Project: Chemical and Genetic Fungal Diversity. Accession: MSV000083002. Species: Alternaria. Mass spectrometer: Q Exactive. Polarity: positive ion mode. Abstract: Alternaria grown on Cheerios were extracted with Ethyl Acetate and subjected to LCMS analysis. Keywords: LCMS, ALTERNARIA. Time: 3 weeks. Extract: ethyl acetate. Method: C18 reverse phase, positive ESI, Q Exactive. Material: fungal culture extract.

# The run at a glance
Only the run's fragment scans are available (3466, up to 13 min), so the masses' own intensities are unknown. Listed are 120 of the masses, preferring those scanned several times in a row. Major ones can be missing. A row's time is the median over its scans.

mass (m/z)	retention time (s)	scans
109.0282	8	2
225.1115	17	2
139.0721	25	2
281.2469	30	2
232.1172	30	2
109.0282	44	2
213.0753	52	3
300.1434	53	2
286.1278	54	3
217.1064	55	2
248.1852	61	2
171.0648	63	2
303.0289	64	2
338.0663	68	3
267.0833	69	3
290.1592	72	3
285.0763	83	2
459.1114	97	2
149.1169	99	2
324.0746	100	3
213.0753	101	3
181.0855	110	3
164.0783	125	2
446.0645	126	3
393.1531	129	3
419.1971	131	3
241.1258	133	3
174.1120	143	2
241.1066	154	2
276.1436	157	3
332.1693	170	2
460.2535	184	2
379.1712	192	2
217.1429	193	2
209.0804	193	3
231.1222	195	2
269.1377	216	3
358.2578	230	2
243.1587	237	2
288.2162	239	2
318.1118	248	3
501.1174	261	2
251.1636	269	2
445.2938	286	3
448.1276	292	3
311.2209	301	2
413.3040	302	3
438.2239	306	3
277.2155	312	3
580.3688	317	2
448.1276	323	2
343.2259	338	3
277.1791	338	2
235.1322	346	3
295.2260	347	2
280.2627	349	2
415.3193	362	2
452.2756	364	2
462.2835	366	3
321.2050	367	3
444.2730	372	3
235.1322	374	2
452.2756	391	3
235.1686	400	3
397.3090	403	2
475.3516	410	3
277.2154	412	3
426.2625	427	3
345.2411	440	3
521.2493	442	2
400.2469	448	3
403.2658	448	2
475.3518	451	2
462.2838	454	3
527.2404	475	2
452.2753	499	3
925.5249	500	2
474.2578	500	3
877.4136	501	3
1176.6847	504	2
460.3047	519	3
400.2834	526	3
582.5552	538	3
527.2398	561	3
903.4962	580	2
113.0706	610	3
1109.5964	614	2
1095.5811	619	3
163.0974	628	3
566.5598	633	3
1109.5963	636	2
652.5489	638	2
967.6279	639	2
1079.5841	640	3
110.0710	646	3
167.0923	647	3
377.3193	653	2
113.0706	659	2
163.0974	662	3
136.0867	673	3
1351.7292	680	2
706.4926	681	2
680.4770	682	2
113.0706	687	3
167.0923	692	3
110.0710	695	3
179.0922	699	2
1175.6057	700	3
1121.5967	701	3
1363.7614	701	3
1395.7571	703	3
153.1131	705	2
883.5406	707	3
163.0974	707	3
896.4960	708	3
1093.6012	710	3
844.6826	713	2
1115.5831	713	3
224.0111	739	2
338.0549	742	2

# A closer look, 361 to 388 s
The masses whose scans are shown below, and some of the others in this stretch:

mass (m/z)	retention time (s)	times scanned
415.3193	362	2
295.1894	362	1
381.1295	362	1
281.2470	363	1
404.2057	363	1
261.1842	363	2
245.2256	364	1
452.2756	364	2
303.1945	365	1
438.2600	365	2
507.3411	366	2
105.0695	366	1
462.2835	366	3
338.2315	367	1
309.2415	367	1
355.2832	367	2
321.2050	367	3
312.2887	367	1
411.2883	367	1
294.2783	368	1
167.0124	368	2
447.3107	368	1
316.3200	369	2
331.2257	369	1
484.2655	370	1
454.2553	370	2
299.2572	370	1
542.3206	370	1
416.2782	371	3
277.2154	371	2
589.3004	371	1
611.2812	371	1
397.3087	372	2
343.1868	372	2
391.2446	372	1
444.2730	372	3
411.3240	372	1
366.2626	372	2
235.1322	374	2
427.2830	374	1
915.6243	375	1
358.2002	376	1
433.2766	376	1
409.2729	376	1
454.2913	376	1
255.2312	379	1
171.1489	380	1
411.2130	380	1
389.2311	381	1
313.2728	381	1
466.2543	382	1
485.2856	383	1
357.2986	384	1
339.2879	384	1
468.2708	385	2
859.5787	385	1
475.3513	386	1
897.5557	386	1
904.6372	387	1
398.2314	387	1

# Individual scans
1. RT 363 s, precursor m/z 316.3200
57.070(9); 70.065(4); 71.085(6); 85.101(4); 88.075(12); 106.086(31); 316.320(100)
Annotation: The ion is C19H42NO2+.
Annotated peaks:
- 57.070 = C4H9+
- 71.085 = C5H11+
- 85.101 = C6H13+
- 316.320 = C19H42NO2+ (precursor)

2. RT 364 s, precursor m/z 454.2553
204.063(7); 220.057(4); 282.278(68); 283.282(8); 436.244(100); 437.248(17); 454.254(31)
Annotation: Ion formula probably C25H37NNaO5+. Another ion of the same compound would help confirm this.
Annotated peaks:
- 204.063 = C9H11NNaO3+
- 220.057 = C9H11NNaO4+
- 436.244 = C25H35NNaO4+
- 454.254 = C25H37NNaO5+ (precursor)

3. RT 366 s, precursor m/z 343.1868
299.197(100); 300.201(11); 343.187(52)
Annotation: C19H28NaO4+; most likely C19H28O4 as [M+Na]+. No structure assigned.
Annotated peaks:
- 299.197 = C18H28NaO2+
- 343.187 = C19H28NaO4+ (precursor)

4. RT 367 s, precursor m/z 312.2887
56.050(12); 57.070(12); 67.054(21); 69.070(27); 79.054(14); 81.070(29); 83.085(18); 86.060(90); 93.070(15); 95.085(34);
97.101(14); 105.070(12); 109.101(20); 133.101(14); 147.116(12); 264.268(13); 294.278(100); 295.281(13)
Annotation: Tentatively the lipid SPB 19:2;O2 (C19H37NO2, [M+H]+).
Annotated peaks:
- 56.050 = C3H6N+
- 57.070 = C4H9+
- 67.054 = C5H7+
- 69.070 = C5H9+
- 79.054 = C6H7+
- 81.070 = C6H9+
- 83.085 = C6H11+
- 86.060 = C4H8NO+
- 93.070 = C7H9+
- 95.085 = C7H11+
- 97.101 = C7H13+
- 105.070 = C8H9+
- 109.101 = C8H13+
- 133.101 = C10H13+
- 147.116 = C11H15+
- 264.268 = C18H34N+
- 294.278 = C19H36NO+

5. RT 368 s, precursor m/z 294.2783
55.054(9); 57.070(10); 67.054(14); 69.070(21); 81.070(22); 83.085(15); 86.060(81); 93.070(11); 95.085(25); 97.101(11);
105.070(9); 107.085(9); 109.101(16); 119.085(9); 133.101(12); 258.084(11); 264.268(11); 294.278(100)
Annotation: Elutes with scan 4, and together they fit one molecule, C19H37NO2, as [M+H]+ there and [M+H-H2O]+ here. That would make the ion C19H36NO+.
Annotated peaks:
- 55.054 = C4H7+
- 57.070 = C4H9+
- 67.054 = C5H7+
- 69.070 = C5H9+
- 81.070 = C6H9+
- 83.085 = C6H11+
- 86.060 = C4H8NO+
- 93.070 = C7H9+
- 95.085 = C7H11+
- 97.101 = C7H13+
- 105.070 = C8H9+
- 107.085 = C8H11+
- 109.101 = C8H13+
- 119.085 = C9H11+
- 133.101 = C10H13+
- 264.268 = C18H34N+
- 294.278 = C19H36NO+ (precursor)

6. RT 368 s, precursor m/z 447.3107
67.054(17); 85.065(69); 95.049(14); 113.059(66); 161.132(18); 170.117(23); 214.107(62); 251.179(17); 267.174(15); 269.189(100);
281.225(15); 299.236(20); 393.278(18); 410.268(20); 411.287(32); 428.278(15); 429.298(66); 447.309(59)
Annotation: The ion is C27H43O5+.
Annotated peaks:
- 67.054 = C5H7+
- 85.065 = C5H9O+
- 95.049 = C6H7O+
- 113.059 = C6H9O2+
- 161.132 = C12H17+
- 269.189 = C19H25O+
- 281.225 = C21H29+
- 299.236 = C21H31O+
- 393.278 = C27H37O2+
- 411.287 = C27H39O3+
- 429.298 = C27H41O4+
- 447.309 = C27H43O5+ (precursor)

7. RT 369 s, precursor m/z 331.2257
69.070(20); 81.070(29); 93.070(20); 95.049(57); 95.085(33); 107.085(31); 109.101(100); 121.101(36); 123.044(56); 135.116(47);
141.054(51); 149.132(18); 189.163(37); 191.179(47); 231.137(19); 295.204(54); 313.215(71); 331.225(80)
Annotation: C21H31O3+; most likely C21H30O3 as [M+H]+. No structure assigned.
Annotated peaks:
- 69.070 = C5H9+
- 81.070 = C6H9+
- 93.070 = C7H9+
- 95.049 = C6H7O+
- 95.085 = C7H11+
- 107.085 = C8H11+
- 109.101 = C8H13+
- 121.101 = C9H13+
- 123.044 = C7H7O2+
- 135.116 = C10H15+
- 141.054 = C7H9O3+
- 149.132 = C11H17+
- 189.163 = C14H21+
- 191.179 = C14H23+
- 231.137 = C15H19O2+
- 295.204 = C21H27O+
- 313.215 = C21H29O2+
- 331.225 = C21H31O3+ (precursor)

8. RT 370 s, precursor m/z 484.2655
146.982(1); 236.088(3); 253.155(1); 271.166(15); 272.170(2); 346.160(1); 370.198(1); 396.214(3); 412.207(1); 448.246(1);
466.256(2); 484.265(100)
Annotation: C26H39NNaO6+; most likely C26H39NO6 as [M+Na]+. No structure assigned.
Annotated peaks:
- 236.088 = C10H15NNaO4+
- 253.155 = C16H22NaO+
- 271.166 = C16H24NaO2+
- 370.198 = C20H29NNaO4+
- 396.214 = C22H31NNaO4+
- 412.207 = C22H31NNaO5+
- 466.256 = C26H37NNaO5+
- 484.265 = C26H39NNaO6+ (precursor)

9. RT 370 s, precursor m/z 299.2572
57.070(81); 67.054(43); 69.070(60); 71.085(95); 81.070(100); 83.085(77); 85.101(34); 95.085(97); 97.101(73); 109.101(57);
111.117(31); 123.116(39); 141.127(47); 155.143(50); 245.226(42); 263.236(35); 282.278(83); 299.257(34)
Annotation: The ion is C18H35O3+.
Annotated peaks:
- 57.070 = C4H9+
- 67.054 = C5H7+
- 69.070 = C5H9+
- 71.085 = C5H11+
- 81.070 = C6H9+
- 83.085 = C6H11+
- 85.101 = C6H13+
- 95.085 = C7H11+
- 97.101 = C7H13+
- 109.101 = C8H13+
- 111.117 = C8H15+
- 123.116 = C9H15+
- 141.127 = C9H17O+
- 155.143 = C10H19O+
- 245.226 = C18H29+
- 263.236 = C18H31O+
- 299.257 = C18H35O3+ (precursor)

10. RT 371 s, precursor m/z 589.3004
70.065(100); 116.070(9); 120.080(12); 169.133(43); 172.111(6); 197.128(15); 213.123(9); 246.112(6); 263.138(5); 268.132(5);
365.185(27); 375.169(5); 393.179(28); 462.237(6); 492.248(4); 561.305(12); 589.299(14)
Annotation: C33H41N4O6+; most likely C33H40N4O6 as [M+H]+. No structure assigned. Class: Peptidomimetics.
Structure candidates for C33H40N4O6 [M+H]+, most likely first:
- CC(C)C1NC(=O)C2CCCN2C(=O)C(Cc2ccccc2)NC(=O)C(Cc2ccccc2)OC(=O)C2CCCN2C1=O (in silico) 0.21
- something else 0.79
Annotated peaks:
- 70.065 = C4H8N+
- 116.070 = C5H10NO2+
- 120.080 = C8H10N+
- 169.133 = C9H17N2O+
- 172.111 = C12H14N+
- 197.128 = C10H17N2O2+
- 213.123 = C10H17N2O3+
- 246.112 = C14H16NO3+
- 263.138 = C14H19N2O3+
- 268.132 = C17H18NO2+
- 365.185 = C22H25N2O3+
- 375.169 = C23H23N2O3+
- 393.179 = C23H25N2O4+
- 462.237 = C27H32N3O4+
- 492.248 = C28H34N3O5+
- 561.305 = C32H41N4O5+
- 589.299 = C33H41N4O6+ (precursor)

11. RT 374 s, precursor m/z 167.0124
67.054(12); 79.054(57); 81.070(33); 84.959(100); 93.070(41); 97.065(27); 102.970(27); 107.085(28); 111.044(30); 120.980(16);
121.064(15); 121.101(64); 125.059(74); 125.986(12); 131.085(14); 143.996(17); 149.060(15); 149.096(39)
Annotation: Reads as calcium adduct ion (CaC5H7N2O2+). This scan alone may not settle the call.

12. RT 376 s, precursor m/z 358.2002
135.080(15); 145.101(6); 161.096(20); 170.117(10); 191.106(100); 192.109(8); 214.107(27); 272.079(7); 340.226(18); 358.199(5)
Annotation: The ion is C21H28NO4+.
Annotated peaks:
- 135.080 = C9H11O+
- 145.101 = C11H13+
- 161.096 = C11H13O+
- 170.117 = C9H16NO2+
- 191.106 = C12H15O2+
- 214.107 = C10H16NO4+
- 358.199 = C21H28NO4+ (precursor)

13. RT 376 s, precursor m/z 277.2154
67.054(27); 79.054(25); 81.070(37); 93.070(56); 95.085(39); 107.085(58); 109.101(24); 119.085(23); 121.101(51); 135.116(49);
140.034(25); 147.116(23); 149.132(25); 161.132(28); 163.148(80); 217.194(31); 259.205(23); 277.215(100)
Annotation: The ion is C18H29O2+.
Annotated peaks:
- 67.054 = C5H7+
- 79.054 = C6H7+
- 81.070 = C6H9+
- 93.070 = C7H9+
- 95.085 = C7H11+
- 107.085 = C8H11+
- 109.101 = C8H13+
- 119.085 = C9H11+
- 121.101 = C9H13+
- 135.116 = C10H15+
- 147.116 = C11H15+
- 149.132 = C11H17+
- 161.132 = C12H17+
- 163.148 = C12H19+
- 217.194 = C16H25+
- 259.205 = C18H27O+
- 277.215 = C18H29O2+ (precursor)

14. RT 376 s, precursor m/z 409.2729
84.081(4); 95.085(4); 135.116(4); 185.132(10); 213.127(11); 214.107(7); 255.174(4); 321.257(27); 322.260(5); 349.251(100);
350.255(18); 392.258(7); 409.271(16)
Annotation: The ion is C27H37O3+.
Annotated peaks:
- 95.085 = C7H11+
- 135.116 = C10H15+
- 185.132 = C14H17+
- 213.127 = C15H17O+
- 255.174 = C18H23O+
- 321.257 = C24H33+
- 349.251 = C25H33O+
- 409.271 = C27H37O3+ (precursor)

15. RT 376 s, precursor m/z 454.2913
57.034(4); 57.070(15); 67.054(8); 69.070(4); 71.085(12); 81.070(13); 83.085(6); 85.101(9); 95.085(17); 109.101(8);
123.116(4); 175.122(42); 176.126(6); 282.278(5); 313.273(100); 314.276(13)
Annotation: Level 3: LPE 16:0 | C21H44NO7P | [M+H]+. Branching and the place of the chain on the backbone are not determined.
Annotated peaks:
- 57.034 = C3H5O+
- 57.070 = C4H9+
- 67.054 = C5H7+
- 69.070 = C5H9+
- 71.085 = C5H11+
- 81.070 = C6H9+
- 83.085 = C6H11+
- 85.101 = C6H13+
- 95.085 = C7H11+
- 109.101 = C8H13+
- 123.116 = C9H15+
- 282.278 = C18H36NO+
- 313.273 = C19H37O3+

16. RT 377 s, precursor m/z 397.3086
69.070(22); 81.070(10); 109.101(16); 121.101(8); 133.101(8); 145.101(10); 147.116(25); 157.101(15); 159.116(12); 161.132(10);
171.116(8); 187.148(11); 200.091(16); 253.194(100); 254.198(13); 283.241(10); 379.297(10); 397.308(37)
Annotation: The ion is C27H41O2+.
Annotated peaks:
- 69.070 = C5H9+
- 81.070 = C6H9+
- 109.101 = C8H13+
- 121.101 = C9H13+
- 133.101 = C10H13+
- 145.101 = C11H13+
- 147.116 = C11H15+
- 157.101 = C12H13+
- 159.116 = C12H15+
- 161.132 = C12H17+
- 171.116 = C13H15+
- 187.148 = C14H19+
- 253.194 = C19H25+
- 283.241 = C21H31+
- 379.297 = C27H39O+
- 397.308 = C27H41O2+ (precursor)

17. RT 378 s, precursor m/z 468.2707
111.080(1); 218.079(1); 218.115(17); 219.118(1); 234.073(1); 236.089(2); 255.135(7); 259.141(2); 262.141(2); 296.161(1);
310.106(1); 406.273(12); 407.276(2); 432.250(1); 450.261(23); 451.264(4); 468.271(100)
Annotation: C26H39NNaO5+; most likely C26H39NO5 as [M+Na]+. No structure assigned.
Annotated peaks:
- 111.080 = C7H11O+
- 218.079 = C10H13NNaO3+
- 218.115 = C11H17NNaO2+
- 234.073 = C10H13NNaO4+
- 236.089 = C10H15NNaO4+
- 255.135 = C15H20NaO2+
- 262.141 = C13H21NNaO3+
- 296.161 = C17H23NNaO2+
- 450.261 = C26H37NNaO4+
- 468.271 = C26H39NNaO5+ (precursor)

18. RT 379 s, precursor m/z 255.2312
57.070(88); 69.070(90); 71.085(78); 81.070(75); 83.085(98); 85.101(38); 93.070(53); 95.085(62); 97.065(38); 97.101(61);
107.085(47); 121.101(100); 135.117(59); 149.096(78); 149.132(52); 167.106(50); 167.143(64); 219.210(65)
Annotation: The ion is C16H31O2+.
Annotated peaks:
- 57.070 = C4H9+
- 69.070 = C5H9+
- 71.085 = C5H11+
- 81.070 = C6H9+
- 83.085 = C6H11+
- 85.101 = C6H13+
- 93.070 = C7H9+
- 95.085 = C7H11+
- 97.065 = C6H9O+
- 97.101 = C7H13+
- 107.085 = C8H11+
- 121.101 = C9H13+
- 135.117 = C10H15+
- 167.143 = C11H19O+
- 219.210 = C16H27+

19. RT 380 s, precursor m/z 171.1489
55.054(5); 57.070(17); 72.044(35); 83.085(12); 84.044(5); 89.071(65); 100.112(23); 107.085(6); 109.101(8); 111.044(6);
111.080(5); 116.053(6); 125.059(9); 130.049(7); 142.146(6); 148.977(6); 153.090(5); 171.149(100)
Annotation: C9H19N2O+; most likely C9H18N2O as [M+H]+. No structure assigned.
Structure candidates for C9H18N2O [M+H]+, most likely first:
- 3-Cyclohexyl-1,1-dimethylurea, CN(C)C(=O)NC1CCCCC1 0.16
- 1-Cyclohexyl-3-ethylurea, CCNC(=O)NC1CCCCC1 0.04
- something else 0.80
Annotated peaks:
- 55.054 = C4H7+
- 57.070 = C4H9+
- 72.044 = C3H6NO+
- 83.085 = C6H11+
- 84.044 = C4H6NO+
- 89.071 = C3H9N2O+
- 100.112 = C6H14N+
- 107.085 = C8H11+
- 109.101 = C8H13+
- 111.080 = C7H11O+
- 171.149 = C9H19N2O+ (precursor)

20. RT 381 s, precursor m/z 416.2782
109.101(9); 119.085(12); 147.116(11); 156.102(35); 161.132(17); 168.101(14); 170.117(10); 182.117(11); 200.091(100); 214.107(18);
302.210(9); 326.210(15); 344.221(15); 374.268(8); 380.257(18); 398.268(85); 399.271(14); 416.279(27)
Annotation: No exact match. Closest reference: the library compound, CCC(C)c1c(O)c(C(=O)C2C3C(C)CC(C)CC3C=CC2C2(C)OC2C)c(O)n1C ([M+H]+ 430.2952), shifted by -14.0157 (-CH2). Likely C25H37NO4, observed as [M+H]+. Likely change: one CH2 fewer (demethylated form or lower homolog). The link is tentative.
Annotated peaks:
- 109.101 = C8H13+
- 119.085 = C9H11+
- 147.116 = C11H15+
- 156.102 = C8H14NO2+
- 161.132 = C12H17+
- 168.101 = C9H14NO2+
- 170.117 = C9H16NO2+
- 182.117 = C10H16NO2+
- 200.091 = C9H14NO4+
- 214.107 = C10H16NO4+
- 302.210 = C19H28NO2+
- 326.210 = C21H28NO2+
- 344.221 = C21H30NO3+
- 374.268 = C23H36NO3+
- 380.257 = C25H34NO2+
- 398.268 = C25H36NO3+
- 416.279 = C25H38NO4+ (precursor)

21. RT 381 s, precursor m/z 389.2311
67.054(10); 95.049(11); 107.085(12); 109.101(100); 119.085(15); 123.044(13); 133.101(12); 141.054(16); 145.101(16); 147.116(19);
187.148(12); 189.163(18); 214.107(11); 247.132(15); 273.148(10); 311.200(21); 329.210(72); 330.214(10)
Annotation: C23H33O5+; most likely C23H32O5 as [M+H]+. No structure assigned.
Structure candidates for C23H32O5 [M+H]+, most likely first:
- Tricycloalternarene b, CC(=O)OCC(C)=CCCC(C)C1=CCC2(C)OC3=C(CC12)C(=O)C(O)CC3 0.11
- CC(=O)OC(C)(C)C=CCC(C)C1=CCC2(C)OC3=C(CC12)C(=O)C(O)CC3 (in silico) 0.04
- CC(=O)OCC(C)=CCCC(C)C1=CCC2(C)OC3=C(CC12)C(=O)CCC3O (in silico) 0.04
- something else 0.81
Annotated peaks:
- 67.054 = C5H7+
- 95.049 = C6H7O+
- 107.085 = C8H11+
- 109.101 = C8H13+
- 119.085 = C9H11+
- 123.044 = C7H7O2+
- 133.101 = C10H13+
- 141.054 = C7H9O3+
- 145.101 = C11H13+
- 147.116 = C11H15+
- 187.148 = C14H19+
- 189.163 = C14H21+
- 247.132 = C15H19O3+
- 273.148 = C17H21O3+
- 311.200 = C21H27O2+
- 329.210 = C21H29O3+

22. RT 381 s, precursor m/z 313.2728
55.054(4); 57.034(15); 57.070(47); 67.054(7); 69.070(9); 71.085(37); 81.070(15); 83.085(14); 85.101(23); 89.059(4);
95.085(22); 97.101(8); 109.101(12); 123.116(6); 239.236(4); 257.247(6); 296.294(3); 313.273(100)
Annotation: The ion is C19H37O3+.
Annotated peaks:
- 55.054 = C4H7+
- 57.034 = C3H5O+
- 57.070 = C4H9+
- 67.054 = C5H7+
- 69.070 = C5H9+
- 71.085 = C5H11+
- 81.070 = C6H9+
- 83.085 = C6H11+
- 85.101 = C6H13+
- 95.085 = C7H11+
- 97.101 = C7H13+
- 109.101 = C8H13+
- 123.116 = C9H15+
- 239.236 = C16H31O+
- 257.247 = C16H33O2+
- 313.273 = C19H37O3+ (precursor)

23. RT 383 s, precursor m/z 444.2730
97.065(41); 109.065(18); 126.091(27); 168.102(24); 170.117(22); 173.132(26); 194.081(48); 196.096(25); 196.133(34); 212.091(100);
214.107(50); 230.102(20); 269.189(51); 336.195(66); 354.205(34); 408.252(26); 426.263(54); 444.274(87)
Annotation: The ion is C26H38NO5+.
Annotated peaks:
- 97.065 = C6H9O+
- 109.065 = C7H9O+
- 126.091 = C7H12NO+
- 168.102 = C9H14NO2+
- 170.117 = C9H16NO2+
- 173.132 = C13H17+
- 194.081 = C10H12NO3+
- 196.096 = C10H14NO3+
- 196.133 = C11H18NO2+
- 212.091 = C10H14NO4+
- 214.107 = C10H16NO4+
- 230.102 = C10H16NO5+
- 269.189 = C19H25O+
- 354.205 = C22H28NO3+
- 408.252 = C26H34NO3+
- 426.263 = C26H36NO4+
- 444.274 = C26H38NO5+ (precursor)

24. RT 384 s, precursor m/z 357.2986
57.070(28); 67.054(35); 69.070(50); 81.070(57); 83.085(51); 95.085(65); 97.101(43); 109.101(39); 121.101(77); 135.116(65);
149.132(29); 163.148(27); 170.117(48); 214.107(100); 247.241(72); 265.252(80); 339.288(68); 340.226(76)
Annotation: The ion is C21H41O4+.
Annotated peaks:
- 57.070 = C4H9+
- 67.054 = C5H7+
- 69.070 = C5H9+
- 81.070 = C6H9+
- 83.085 = C6H11+
- 95.085 = C7H11+
- 97.101 = C7H13+
- 109.101 = C8H13+
- 121.101 = C9H13+
- 135.116 = C10H15+
- 149.132 = C11H17+
- 163.148 = C12H19+
- 247.241 = C18H31+
- 265.252 = C18H33O+
- 339.288 = C21H39O3+

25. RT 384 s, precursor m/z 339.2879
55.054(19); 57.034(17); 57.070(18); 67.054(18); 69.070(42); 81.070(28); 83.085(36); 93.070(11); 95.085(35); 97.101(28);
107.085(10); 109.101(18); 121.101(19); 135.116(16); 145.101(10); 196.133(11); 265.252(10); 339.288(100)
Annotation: The ion is C21H39O3+.
Annotated peaks:
- 55.054 = C4H7+
- 57.034 = C3H5O+
- 57.070 = C4H9+
- 67.054 = C5H7+
- 69.070 = C5H9+
- 81.070 = C6H9+
- 83.085 = C6H11+
- 93.070 = C7H9+
- 95.085 = C7H11+
- 97.101 = C7H13+
- 107.085 = C8H11+
- 109.101 = C8H13+
- 121.101 = C9H13+
- 135.116 = C10H15+
- 145.101 = C11H13+
- 265.252 = C18H33O+
- 339.288 = C21H39O3+ (precursor)

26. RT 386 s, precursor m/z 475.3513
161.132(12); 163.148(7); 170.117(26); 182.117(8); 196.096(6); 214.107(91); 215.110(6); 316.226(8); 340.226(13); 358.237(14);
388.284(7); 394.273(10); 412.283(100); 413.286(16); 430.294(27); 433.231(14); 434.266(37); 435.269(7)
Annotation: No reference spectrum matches. No confident formula. Neutral losses: C2H7N to 430.294. By mass alone: 170.117 C9H16NO2+, 163.148 C12H19+, 161.132 C12H17+.

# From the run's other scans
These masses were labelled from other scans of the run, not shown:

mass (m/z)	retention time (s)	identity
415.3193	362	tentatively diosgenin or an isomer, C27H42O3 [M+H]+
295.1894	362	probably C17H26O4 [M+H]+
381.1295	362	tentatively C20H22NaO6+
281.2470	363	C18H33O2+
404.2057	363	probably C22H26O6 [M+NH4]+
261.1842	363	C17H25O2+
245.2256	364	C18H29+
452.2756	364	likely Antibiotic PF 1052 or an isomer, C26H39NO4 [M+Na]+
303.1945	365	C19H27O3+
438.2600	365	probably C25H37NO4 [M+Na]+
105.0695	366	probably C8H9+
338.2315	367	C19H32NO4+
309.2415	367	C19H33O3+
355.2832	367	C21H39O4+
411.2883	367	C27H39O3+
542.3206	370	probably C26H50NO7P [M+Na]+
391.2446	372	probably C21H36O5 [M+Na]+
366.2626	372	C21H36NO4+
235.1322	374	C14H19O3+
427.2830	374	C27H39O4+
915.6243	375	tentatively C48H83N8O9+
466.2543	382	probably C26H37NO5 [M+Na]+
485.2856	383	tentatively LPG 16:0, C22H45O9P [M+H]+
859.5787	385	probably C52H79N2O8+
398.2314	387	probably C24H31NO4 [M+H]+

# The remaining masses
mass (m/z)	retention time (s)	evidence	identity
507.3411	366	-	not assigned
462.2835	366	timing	probably [M+H]+ of the molecule that gives 484.2655 (C26H39NO6)
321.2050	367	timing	probably [M+H]+ of the molecule that gives 343.1868 (C19H28O4)
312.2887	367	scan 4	tentatively SPB 19:2;O2, C19H37NO2 [M+H]+
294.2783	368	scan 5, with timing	probably [M+H-H2O]+ of the molecule that gives 312.2887 (tentatively SPB 19:2;O2)
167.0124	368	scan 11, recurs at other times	probably a calcium adduct ion (perhaps background, or a peak's tail)
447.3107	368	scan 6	C27H43O5+
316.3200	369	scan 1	C19H42NO2+
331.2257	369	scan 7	probably C21H30O3 [M+H]+
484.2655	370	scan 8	probably C26H39NO6 [M+Na]+
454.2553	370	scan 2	tentatively C25H37NNaO5+
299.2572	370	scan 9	C18H35O3+
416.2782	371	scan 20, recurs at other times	probably C25H37NO4 [M+H]+ (perhaps background, or a peak's tail)
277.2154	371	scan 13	C18H29O2+
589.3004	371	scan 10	probably C33H40N4O6 [M+H]+
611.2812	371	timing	probably [M+Na]+ of the molecule that gives 589.3004 (C33H40N4O6)
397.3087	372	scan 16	C27H41O2+
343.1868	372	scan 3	probably C19H28O4 [M+Na]+
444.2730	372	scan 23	C26H38NO5+
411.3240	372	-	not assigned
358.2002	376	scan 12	C21H28NO4+
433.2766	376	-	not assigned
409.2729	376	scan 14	C27H37O3+
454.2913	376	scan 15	LPE 16:0, C21H44NO7P [M+H]+
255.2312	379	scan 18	C16H31O2+
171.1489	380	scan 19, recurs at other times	probably C9H18N2O [M+H]+ (perhaps background, or a peak's tail)
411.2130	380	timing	probably [M+Na]+ of the molecule that gives 389.2311 (C23H32O5)
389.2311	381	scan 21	probably C23H32O5 [M+H]+
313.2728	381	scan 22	C19H37O3+
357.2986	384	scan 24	C21H41O4+
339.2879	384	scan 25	C21H39O3+
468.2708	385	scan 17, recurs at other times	probably C26H39NO5 [M+Na]+ (perhaps background, or a peak's tail)
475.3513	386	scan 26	not assigned
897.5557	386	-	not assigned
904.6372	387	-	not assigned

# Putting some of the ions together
- At 367 s, 2 masses probably come from one molecule, tentatively SPB 19:2;O2 (C19H37NO2): 312.2887 [M+H]+ and 294.2783 [M+H-H2O]+.
- At 370 s, 2 masses probably come from one molecule, C26H39NO6: 484.2655 [M+Na]+ and 462.2835 [M+H]+.
- At 371 s, 2 masses probably come from one molecule, C33H40N4O6: 589.3004 [M+H]+ and 611.2812 [M+Na]+.
- At 372 s, 2 masses probably come from one molecule, C19H28O4: 343.1868 [M+Na]+ and 321.2050 [M+H]+.
- At 381 s, 2 masses probably come from one molecule, C23H32O5: 389.2311 [M+H]+ and 411.2130 [M+Na]+.